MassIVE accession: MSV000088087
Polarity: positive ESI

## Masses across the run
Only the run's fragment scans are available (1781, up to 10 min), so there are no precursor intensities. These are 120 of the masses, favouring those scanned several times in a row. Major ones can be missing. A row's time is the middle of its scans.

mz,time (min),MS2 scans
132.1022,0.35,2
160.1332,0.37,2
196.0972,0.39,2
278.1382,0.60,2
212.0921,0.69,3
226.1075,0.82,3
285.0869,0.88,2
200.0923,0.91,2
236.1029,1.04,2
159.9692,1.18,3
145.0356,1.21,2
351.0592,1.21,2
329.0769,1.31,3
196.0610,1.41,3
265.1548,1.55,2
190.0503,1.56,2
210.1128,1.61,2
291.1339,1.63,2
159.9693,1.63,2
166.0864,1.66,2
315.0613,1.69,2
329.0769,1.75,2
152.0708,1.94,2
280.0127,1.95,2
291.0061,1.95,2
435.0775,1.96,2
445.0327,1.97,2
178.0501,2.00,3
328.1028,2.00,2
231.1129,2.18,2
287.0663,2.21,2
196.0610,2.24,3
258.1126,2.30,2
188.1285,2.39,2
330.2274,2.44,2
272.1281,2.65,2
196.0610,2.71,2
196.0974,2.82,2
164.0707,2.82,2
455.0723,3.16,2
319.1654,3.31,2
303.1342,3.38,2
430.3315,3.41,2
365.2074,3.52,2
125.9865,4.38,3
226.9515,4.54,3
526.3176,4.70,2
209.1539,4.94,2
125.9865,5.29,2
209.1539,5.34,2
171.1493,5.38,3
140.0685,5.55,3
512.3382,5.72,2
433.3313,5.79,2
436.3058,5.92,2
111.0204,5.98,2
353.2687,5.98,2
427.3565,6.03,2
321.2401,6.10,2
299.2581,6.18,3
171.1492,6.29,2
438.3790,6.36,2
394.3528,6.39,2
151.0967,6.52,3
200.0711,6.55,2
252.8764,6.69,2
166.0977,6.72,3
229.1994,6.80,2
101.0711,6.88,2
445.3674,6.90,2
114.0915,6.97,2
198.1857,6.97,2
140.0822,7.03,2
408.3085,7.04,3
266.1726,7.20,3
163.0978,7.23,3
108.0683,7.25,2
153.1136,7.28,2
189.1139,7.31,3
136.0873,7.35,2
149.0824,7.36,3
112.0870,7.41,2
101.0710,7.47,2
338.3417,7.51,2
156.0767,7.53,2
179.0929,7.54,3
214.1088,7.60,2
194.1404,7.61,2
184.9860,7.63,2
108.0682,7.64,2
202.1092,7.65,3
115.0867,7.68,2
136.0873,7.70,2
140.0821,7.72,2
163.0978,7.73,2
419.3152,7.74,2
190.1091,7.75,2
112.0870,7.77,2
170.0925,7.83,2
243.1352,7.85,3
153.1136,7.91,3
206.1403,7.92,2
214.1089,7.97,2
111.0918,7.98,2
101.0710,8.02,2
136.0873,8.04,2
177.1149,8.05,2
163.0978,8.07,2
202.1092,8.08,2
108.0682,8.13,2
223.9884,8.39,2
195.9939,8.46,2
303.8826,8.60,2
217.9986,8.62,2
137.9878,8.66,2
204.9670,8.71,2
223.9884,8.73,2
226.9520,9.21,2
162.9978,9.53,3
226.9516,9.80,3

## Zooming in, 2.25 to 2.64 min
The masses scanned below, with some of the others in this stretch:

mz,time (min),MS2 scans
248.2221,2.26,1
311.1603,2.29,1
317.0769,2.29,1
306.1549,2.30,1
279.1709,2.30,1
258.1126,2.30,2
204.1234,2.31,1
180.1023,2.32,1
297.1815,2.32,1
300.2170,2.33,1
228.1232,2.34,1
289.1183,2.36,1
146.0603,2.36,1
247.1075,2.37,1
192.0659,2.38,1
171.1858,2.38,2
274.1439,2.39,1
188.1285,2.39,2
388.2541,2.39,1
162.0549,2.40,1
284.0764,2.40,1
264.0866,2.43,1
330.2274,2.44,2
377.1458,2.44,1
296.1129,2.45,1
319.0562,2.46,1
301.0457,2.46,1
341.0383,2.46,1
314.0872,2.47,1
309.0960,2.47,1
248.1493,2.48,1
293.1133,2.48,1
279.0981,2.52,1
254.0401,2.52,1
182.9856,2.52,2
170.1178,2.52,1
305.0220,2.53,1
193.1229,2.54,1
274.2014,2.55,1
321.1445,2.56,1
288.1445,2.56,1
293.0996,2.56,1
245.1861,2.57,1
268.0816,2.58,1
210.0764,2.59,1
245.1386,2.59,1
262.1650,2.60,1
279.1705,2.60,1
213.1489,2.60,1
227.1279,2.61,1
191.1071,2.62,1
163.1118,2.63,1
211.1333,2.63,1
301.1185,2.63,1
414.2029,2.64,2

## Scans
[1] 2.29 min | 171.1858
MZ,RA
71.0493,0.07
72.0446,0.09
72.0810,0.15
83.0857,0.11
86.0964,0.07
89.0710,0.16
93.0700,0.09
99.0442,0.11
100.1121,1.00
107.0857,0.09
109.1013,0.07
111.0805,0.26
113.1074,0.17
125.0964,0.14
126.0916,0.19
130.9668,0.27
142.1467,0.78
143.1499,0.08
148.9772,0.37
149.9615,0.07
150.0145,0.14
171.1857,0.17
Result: Ion C10H23N2+, likely [M+H]+ of C10H22N2; structure open.
Peaks:
  72.0810 C4H10N+
  83.0857 C6H11+
  86.0964 C5H12N+
  93.0700 C7H9+
  100.1121 C6H14N+
  113.1074 C6H13N2+
  171.1857 C10H23N2+ precursor

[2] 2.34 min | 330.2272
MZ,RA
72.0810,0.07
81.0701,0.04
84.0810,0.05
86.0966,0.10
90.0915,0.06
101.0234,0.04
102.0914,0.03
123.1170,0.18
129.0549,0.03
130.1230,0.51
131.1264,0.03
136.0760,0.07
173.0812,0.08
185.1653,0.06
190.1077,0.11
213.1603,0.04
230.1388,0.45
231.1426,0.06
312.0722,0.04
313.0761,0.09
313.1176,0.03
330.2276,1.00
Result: Ion C17H32NO5+, likely [M+H]+ of C17H31NO5; structure open.
Peaks:
  72.0810 C4H10N+
  81.0701 C6H9+
  84.0810 C5H10N+
  86.0966 C5H12N+
  90.0915 C4H12NO+
  101.0234 C4H5O3+
  102.0914 C5H12NO+
  123.1170 C9H15+
  129.0549 C6H9O3+
  130.1230 C7H16NO+
  136.0760 C8H10NO+
  173.0812 C8H13O4+
  190.1077 C8H16NO4+
  230.1388 C11H20NO4+
  330.2276 C17H32NO5+ precursor

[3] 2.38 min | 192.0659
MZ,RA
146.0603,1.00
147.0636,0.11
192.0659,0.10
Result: Tentatively 5-hydroxyindole-3-acetic acid, O=C(O)Cc1c[nH]c2ccc(O)cc12 (C10H9NO3, [M+H]+). Likely class: Indoles and derivatives.
Peaks:
  146.0603 C9H8NO+
  192.0659 C10H10NO3+ precursor
Ranked candidates for C10H9NO3 [M+H]+:
  5-hydroxyindole-3-acetic acid, O=C(O)Cc1c[nH]c2ccc(O)cc12: 0.56
  (2-oxo-2,3-dihydro-1H-indol-3-yl)acetic acid, O=C(O)CC1C(O)=Nc2ccccc21: 0.07
  not listed: 0.37

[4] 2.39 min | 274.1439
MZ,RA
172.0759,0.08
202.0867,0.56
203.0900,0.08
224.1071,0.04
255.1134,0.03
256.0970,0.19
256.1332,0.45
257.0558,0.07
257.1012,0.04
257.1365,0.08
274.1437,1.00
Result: Ion C16H20NO3+, likely [M+H]+ of C16H19NO3; structure open.
Peaks:
  172.0759 C11H10NO+
  202.0867 C12H12NO2+
  224.1071 C15H14NO+
  256.1332 C16H18NO2+
  274.1437 C16H20NO3+ precursor
Ranked candidates:
  Edulinine, COc1c(CC(O)C(C)(C)O)c(=O)n(C)c2ccccc12 as [M+H-H2O]+: 0.08
  Orijanone, COc1c(CC(=O)C(C)C)c(=O)n(C)c2ccccc12 as [M+H]+: 0.07
  COc1c2c(nc3c(C)cccc13)OC(C(C)(C)O)C2 as [M+H]+ (in silico): 0.04
  COc1c(CC2OC2(C)C)c(=O)n(C)c2ccccc12 as [M+H]+: 0.04
  not listed: 0.77

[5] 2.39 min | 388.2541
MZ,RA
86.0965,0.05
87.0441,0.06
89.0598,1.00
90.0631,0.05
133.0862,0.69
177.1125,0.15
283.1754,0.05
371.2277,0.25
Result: Likely Octaethylene glycol, OCCOCCOCCOCCOCCOCCOCCOCCO (C16H34O9, [M+NH4]+). Likely class: Organooxygen compounds.
Peaks:
  87.0441 C4H7O2+
  89.0598 C4H9O2+ (*CCOCCO)
  133.0862 C6H13O3+ (*CCOCCOCCO)
  177.1125 C8H17O4+ (*CCOCCOCCOCCO)
  283.1754 C12H27O7+ (*OCCOCCOCCOCCOCCOCCO)
  371.2277 C16H35O9+
Ranked candidates for C16H34O9 [M+NH4]+:
  Octaethylene glycol, OCCOCCOCCOCCOCCOCCOCCOCCO: 0.89
  not listed: 0.11

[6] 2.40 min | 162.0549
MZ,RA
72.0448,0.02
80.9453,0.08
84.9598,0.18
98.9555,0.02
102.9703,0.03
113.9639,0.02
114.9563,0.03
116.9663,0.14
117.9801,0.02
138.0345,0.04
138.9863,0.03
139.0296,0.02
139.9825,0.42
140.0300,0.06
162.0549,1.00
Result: Reads as magnesium adduct ion (MgC3H12N3OS+).

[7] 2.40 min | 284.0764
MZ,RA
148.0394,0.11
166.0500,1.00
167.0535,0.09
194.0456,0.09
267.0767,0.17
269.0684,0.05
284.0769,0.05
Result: Ion C12H14NO7+, likely [M+H]+ of C12H13NO7; structure open. Likely class: Carboxylic acids and derivatives.
Peaks:
  148.0394 C8H6NO2+
  166.0500 C8H8NO3+
  194.0456 C9H8NO4+
  284.0769 C12H14NO7+ precursor

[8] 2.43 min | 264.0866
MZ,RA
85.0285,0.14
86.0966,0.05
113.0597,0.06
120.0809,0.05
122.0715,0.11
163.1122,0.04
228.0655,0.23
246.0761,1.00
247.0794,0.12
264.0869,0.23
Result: Ion C13H14NO5+, likely [M+H]+ of C13H13NO5; structure open.
Peaks:
  85.0285 C4H5O2+
  113.0597 C6H9O2+
  120.0809 C8H10N+
  228.0655 C13H10NO3+
  246.0761 C13H12NO4+
  264.0869 C13H14NO5+ precursor

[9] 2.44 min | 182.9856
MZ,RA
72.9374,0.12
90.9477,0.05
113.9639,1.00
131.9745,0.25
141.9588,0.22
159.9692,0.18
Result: Likely inorganic or metal-containing ion.

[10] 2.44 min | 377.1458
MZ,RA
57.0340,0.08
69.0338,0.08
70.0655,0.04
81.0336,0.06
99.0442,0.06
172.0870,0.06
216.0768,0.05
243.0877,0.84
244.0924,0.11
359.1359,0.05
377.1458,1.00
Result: Level 3: C17H20N4O6 | [M+H]+ | Riboflavin or isomer | Cc1cc2nc3c(O)nc(=O)nc-3n(CC(O)C(O)C(O)CO)c2cc1C. Belongs to Organoheterocyclic compounds > Pteridines and derivatives.
Peaks:
  57.0340 C3H5O+
  69.0338 C4H5O+
  81.0336 C5H5O+
  99.0442 C5H7O2+
  172.0870 C10H10N3+
  216.0768 C11H10N3O2+
  243.0877 C12H11N4O2+
  359.1359 C17H19N4O5+
  377.1458 C17H21N4O6+ precursor

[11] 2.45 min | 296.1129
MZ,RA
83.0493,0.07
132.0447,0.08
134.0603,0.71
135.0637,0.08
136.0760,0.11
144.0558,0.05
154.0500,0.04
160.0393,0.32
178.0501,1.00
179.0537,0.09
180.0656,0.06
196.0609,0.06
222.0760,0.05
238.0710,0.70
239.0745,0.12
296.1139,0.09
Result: Ion C14H18NO6+, likely [M+H]+ of C14H17NO6; structure open.
Peaks:
  83.0493 C5H7O+
  132.0447 C8H6NO+
  134.0603 C8H8NO+
  136.0760 C8H10NO+
  154.0500 C7H8NO3+
  160.0393 C9H6NO2+
  178.0501 C9H8NO3+
  180.0656 C9H10NO3+
  196.0609 C9H10NO4+
  222.0760 C11H12NO4+
  238.0710 C11H12NO5+
  296.1139 C14H18NO6+ precursor

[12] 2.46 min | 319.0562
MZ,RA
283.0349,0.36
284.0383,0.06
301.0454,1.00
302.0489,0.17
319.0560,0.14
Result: Ion C14H11N2O7+, likely [M+H]+ of C14H10N2O7; structure open.
Peaks:
  301.0454 C14H9N2O6+
  319.0560 C14H11N2O7+ precursor
Ranked candidates for C14H10N2O7 [M+H]+:
  O=C(O)c1cc(N=Nc2cc(C(=O)O)c(O)cc2O)ccc1O (in silico): 0.06
  O=C(O)c1cc(N=Nc2ccc(O)c(C(=O)O)c2O)ccc1O (in silico): 0.03
  Nc1c(O)cc(N=C2C(=O)C=CC=C2C(=O)O)c(O)c1C(=O)O: 0.03
  not listed: 0.88

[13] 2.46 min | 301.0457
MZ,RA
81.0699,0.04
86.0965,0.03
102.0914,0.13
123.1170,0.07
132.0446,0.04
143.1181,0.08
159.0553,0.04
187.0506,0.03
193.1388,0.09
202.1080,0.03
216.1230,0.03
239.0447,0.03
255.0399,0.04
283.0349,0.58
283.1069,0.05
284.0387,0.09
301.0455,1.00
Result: Elutes with scan 12, and together they fit one molecule, C14H10N2O7, as [M+H]+ there and [M+H-H2O]+ here. The ion is then C14H9N2O6+.
Peaks:
  132.0446 C8H6NO+
  187.0506 C10H7N2O2+
  239.0447 C13H7N2O3+
  255.0399 C13H7N2O4+
  301.0455 C14H9N2O6+ precursor
Ranked candidates for C14H8N2O6 [M+H]+:
  Cinnabarinic acid, Nc1c(C(=O)O)c2nc3c(C(=O)O)cccc3oc-2cc1=O: 0.47
  not listed: 0.53

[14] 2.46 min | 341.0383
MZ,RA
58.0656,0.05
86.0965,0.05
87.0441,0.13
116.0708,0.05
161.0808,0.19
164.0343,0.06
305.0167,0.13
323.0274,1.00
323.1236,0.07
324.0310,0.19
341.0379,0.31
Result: Appears at about the same time as scan 12, and together they fit one molecule, C14H10N2O7, as [M+H]+ there and [M+Na]+ here. So this ion is probably C14H10N2NaO7+.
Peaks:
  164.0343 C8H6NO3+
  323.0274 C14H8N2NaO6+
  341.0379 C14H10N2NaO7+ precursor

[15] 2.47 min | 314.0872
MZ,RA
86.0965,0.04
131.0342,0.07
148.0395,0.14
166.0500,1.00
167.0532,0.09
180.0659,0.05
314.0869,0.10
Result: [M+H]+ of C13H15NO8; a weak lead is CC(O)(CC(Nc1cc(C(=O)O)ccc1O)C(=O)O)C(=O)O or something close to it. Likely class: Carboxylic acids and derivatives.
Peaks:
  86.0965 C5H12N+
  131.0342 C5H7O4+
  148.0395 C8H6NO2+
  166.0500 C8H8NO3+
  180.0659 C9H10NO3+
  314.0869 C13H16NO8+ precursor
Ranked candidates for C13H15NO8 [M+H]+:
  CC(O)(CC(Nc1cc(C(=O)O)ccc1O)C(=O)O)C(=O)O: 0.37
  not listed: 0.63

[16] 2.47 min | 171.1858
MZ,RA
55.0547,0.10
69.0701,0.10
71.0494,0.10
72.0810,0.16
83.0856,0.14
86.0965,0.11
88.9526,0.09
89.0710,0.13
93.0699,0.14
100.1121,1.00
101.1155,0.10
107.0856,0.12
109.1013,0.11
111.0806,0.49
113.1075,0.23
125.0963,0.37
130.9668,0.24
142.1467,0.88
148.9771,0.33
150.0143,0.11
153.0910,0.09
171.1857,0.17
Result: Ion C10H23N2+, likely [M+H]+ of C10H22N2; structure open.
Peaks:
  55.0547 C4H7+
  69.0701 C5H9+
  72.0810 C4H10N+
  83.0856 C6H11+
  86.0965 C5H12N+
  93.0699 C7H9+
  100.1121 C6H14N+
  113.1075 C6H13N2+
  171.1857 C10H23N2+ precursor

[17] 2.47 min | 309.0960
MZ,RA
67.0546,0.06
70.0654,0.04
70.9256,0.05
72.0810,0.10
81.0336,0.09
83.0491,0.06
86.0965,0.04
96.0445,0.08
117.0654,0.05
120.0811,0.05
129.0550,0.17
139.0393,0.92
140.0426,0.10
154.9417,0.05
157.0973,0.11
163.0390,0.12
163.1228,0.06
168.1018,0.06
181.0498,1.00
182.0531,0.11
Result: Tentative composition C15H17O7+.
Peaks:
  67.0546 C5H7+
  81.0336 C5H5O+
  83.0491 C5H7O+
  129.0550 C6H9O3+
  139.0393 C7H7O3+
  163.0390 C9H7O3+
  181.0498 C9H9O4+

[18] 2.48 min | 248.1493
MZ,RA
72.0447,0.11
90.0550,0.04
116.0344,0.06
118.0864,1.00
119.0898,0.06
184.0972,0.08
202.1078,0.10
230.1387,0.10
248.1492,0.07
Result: Likely CCOC(=O)CCNC(=O)C(O)C(C)(C)CO (C11H21NO5, [M+H]+). Likely class: Carboxylic acids and derivatives.
Peaks:
  72.0447 C3H6NO+
  90.0550 C3H8NO2+
  116.0344 C4H6NO3+
  118.0864 C5H12NO2+ (*NCCC(=O)OCC)
  184.0972 C9H14NO3+
  202.1078 C9H16NO4+
  230.1387 C11H20NO4+
  248.1492 C11H22NO5+ precursor
Ranked candidates for C11H21NO5 [M+H]+:
  CCOC(=O)CCNC(=O)C(O)C(C)(C)CO: 0.74
  not listed: 0.26

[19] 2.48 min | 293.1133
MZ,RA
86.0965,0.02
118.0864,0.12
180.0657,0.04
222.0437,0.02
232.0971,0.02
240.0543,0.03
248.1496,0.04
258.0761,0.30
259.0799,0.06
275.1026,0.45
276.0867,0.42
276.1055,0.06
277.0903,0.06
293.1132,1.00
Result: The ion is C14H17N2O5+.
Peaks:
  86.0965 C5H12N+
  118.0864 C5H12NO2+
  180.0657 C9H10NO3+
  232.0971 C13H14NO3+
  258.0761 C14H12NO4+
  275.1026 C14H15N2O4+
  276.0867 C14H14NO5+
  293.1132 C14H17N2O5+ precursor

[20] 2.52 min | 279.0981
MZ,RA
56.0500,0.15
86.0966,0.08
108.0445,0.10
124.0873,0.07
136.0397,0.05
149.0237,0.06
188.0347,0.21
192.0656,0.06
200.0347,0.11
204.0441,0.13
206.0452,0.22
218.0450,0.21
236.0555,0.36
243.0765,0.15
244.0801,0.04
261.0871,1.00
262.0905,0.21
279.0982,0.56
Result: Ion C13H15N2O5+, likely [M+H]+ of C13H14N2O5; structure open.
Peaks:
  56.0500 C3H6N+
  108.0445 C6H6NO+
  136.0397 C7H6NO2+
  149.0237 C8H5O3+
  188.0347 C10H6NO3+
  192.0656 C10H10NO3+
  200.0347 C11H6NO3+
  206.0452 C10H8NO4+
  218.0450 C11H8NO4+
  236.0555 C11H10NO5+
  243.0765 C13H11N2O3+
  261.0871 C13H13N2O4+
  279.0982 C13H15N2O5+ precursor

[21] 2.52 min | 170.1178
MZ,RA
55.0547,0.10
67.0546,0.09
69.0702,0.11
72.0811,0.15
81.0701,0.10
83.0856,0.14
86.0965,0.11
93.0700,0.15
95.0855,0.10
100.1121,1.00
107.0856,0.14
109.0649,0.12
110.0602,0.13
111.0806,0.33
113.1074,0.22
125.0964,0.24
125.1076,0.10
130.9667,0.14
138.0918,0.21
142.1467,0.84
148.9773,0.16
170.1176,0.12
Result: Ion C9H16NO2+, likely [M+H]+ of C9H15NO2; structure open.
Peaks:
  55.0547 C4H7+
  67.0546 C5H7+
  69.0702 C5H9+
  72.0811 C4H10N+
  81.0701 C6H9+
  83.0856 C6H11+
  86.0965 C5H12N+
  93.0700 C7H9+
  95.0855 C7H11+
  100.1121 C6H14N+
  107.0856 C8H11+
  109.0649 C7H9O+
  110.0602 C6H8NO+
  111.0806 C7H11O+
  125.0964 C8H13O+
  138.0918 C8H12NO+
  170.1176 C9H16NO2+ precursor

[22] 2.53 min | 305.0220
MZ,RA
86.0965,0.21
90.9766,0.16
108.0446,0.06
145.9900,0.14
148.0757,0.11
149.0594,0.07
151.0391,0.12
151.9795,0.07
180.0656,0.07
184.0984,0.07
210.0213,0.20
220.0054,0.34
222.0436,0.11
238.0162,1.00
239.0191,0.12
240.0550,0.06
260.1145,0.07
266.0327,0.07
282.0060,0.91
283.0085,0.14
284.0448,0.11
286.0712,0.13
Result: By mass alone: 108.0446 C6H6NO+, 86.0965 C5H12N+. Commonly read as 86.0965 (leucine or isoleucine immonium), though other structures fit.

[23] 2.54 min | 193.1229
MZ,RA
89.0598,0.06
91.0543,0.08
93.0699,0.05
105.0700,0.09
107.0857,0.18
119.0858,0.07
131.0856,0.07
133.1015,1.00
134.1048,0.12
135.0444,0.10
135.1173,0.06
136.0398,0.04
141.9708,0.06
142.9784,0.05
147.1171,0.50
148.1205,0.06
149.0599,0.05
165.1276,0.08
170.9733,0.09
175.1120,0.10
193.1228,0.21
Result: Ion C12H17O2+, likely [M+H]+ of C12H16O2; structure open.
Peaks:
  91.0543 C7H7+
  93.0699 C7H9+
  105.0700 C8H9+
  107.0857 C8H11+
  119.0858 C9H11+
  131.0856 C10H11+
  133.1015 C10H13+
  135.0444 C8H7O2+
  135.1173 C10H15+
  147.1171 C11H15+
  149.0599 C9H9O2+
  165.1276 C11H17O+
  175.1120 C12H15O+
  193.1228 C12H17O2+ precursor

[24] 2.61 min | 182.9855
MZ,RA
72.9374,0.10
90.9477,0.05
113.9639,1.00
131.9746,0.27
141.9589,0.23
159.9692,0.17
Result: Likely inorganic or metal-containing ion.

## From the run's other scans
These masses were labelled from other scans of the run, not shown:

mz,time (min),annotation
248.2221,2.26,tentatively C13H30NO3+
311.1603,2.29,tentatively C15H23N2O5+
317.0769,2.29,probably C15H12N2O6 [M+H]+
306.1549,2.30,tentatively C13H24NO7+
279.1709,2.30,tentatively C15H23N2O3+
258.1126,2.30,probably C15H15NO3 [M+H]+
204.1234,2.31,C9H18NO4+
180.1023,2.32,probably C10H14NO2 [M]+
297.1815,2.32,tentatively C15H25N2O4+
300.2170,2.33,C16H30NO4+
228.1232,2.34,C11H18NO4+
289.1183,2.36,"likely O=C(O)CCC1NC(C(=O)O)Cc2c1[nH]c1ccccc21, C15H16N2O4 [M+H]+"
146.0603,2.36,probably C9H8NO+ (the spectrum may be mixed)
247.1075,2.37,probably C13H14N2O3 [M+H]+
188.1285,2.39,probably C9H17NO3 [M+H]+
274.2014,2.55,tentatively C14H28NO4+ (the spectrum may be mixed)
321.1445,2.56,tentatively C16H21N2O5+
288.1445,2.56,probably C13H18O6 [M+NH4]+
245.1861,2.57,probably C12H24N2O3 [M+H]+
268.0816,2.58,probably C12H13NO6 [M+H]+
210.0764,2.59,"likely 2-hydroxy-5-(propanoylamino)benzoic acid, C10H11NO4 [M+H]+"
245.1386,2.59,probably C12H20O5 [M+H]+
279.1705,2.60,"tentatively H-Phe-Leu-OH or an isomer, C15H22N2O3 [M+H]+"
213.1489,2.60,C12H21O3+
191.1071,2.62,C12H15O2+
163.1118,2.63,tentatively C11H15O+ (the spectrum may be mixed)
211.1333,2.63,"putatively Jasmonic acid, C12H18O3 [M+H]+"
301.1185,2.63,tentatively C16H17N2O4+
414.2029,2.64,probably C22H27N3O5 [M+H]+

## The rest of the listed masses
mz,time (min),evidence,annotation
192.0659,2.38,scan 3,"tentatively 5-hydroxyindole-3-acetic acid, C10H9NO3 [M+H]+"
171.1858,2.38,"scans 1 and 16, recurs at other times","probably C10H22N2 [M+H]+ (perhaps background, or a peak's tail)"
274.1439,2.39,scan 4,probably C16H19NO3 [M+H]+
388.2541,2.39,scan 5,"likely Octaethylene glycol, C16H34O9 [M+NH4]+, usually a lab contaminant"
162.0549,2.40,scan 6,probably a magnesium adduct ion
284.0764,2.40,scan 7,probably C12H13NO7 [M+H]+
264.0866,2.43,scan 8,probably C13H13NO5 [M+H]+
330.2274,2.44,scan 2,probably C17H31NO5 [M+H]+
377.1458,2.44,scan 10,"tentatively Riboflavin or an isomer, C17H20N4O6 [M+H]+"
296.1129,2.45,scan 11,probably C14H17NO6 [M+H]+
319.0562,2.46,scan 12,probably C14H10N2O7 [M+H]+
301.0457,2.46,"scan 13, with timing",probably [M+H-H2O]+ of the molecule that gives 319.0562 (C14H10N2O7)
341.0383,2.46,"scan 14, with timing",probably [M+Na]+ of the molecule that gives 319.0562 (C14H10N2O7)
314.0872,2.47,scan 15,"tentatively CC(O)(CC(Nc1cc(C(=O)O)ccc1O)C(=O)O)C(=O)O or an isomer, C13H15NO8 [M+H]+"
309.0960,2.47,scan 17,tentatively C15H17O7+
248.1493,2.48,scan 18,"likely CCOC(=O)CCNC(=O)C(O)C(C)(C)CO, C11H21NO5 [M+H]+"
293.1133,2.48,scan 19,C14H17N2O5+
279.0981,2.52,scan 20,probably C13H14N2O5 [M+H]+
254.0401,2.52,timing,probably [M+2Na-H]+ of the molecule that gives 210.0764 (likely 2-hydroxy-5-(propanoylamino)benzoic acid)
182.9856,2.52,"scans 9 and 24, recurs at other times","probably an inorganic or metal-containing ion (perhaps background, or a peak's tail)"
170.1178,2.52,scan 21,probably C9H15NO2 [M+H]+
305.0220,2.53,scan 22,no label
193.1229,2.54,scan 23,probably C12H16O2 [M+H]+
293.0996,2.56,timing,probably [M+Na]+ of the molecule that gives 288.1445 (C13H18O6)
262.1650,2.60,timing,probably [M+NH4]+ of the molecule that gives 245.1386 (C12H20O5)
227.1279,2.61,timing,probably [M+H-H2O]+ of the molecule that gives 245.1386 (C12H20O5)

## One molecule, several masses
- At 2.46 min, 3 masses probably come from one molecule, C14H10N2O7: 319.0562 [M+H]+, 341.0383 [M+Na]+ and 301.0457 [M+H-H2O]+.
- At 2.56 min, 2 masses probably come from one molecule, C13H18O6: 288.1445 [M+NH4]+ and 293.0996 [M+Na]+.
- At 2.59 min, 2 masses probably come from one molecule, likely 2-hydroxy-5-(propanoylamino)benzoic acid (C10H11NO4): 210.0764 [M+H]+ and 254.0401 [M+2Na-H]+.
- At 2.59 min, 3 masses probably come from one molecule, C12H20O5: 245.1386 [M+H]+, 262.1650 [M+NH4]+ and 227.1279 [M+H-H2O]+.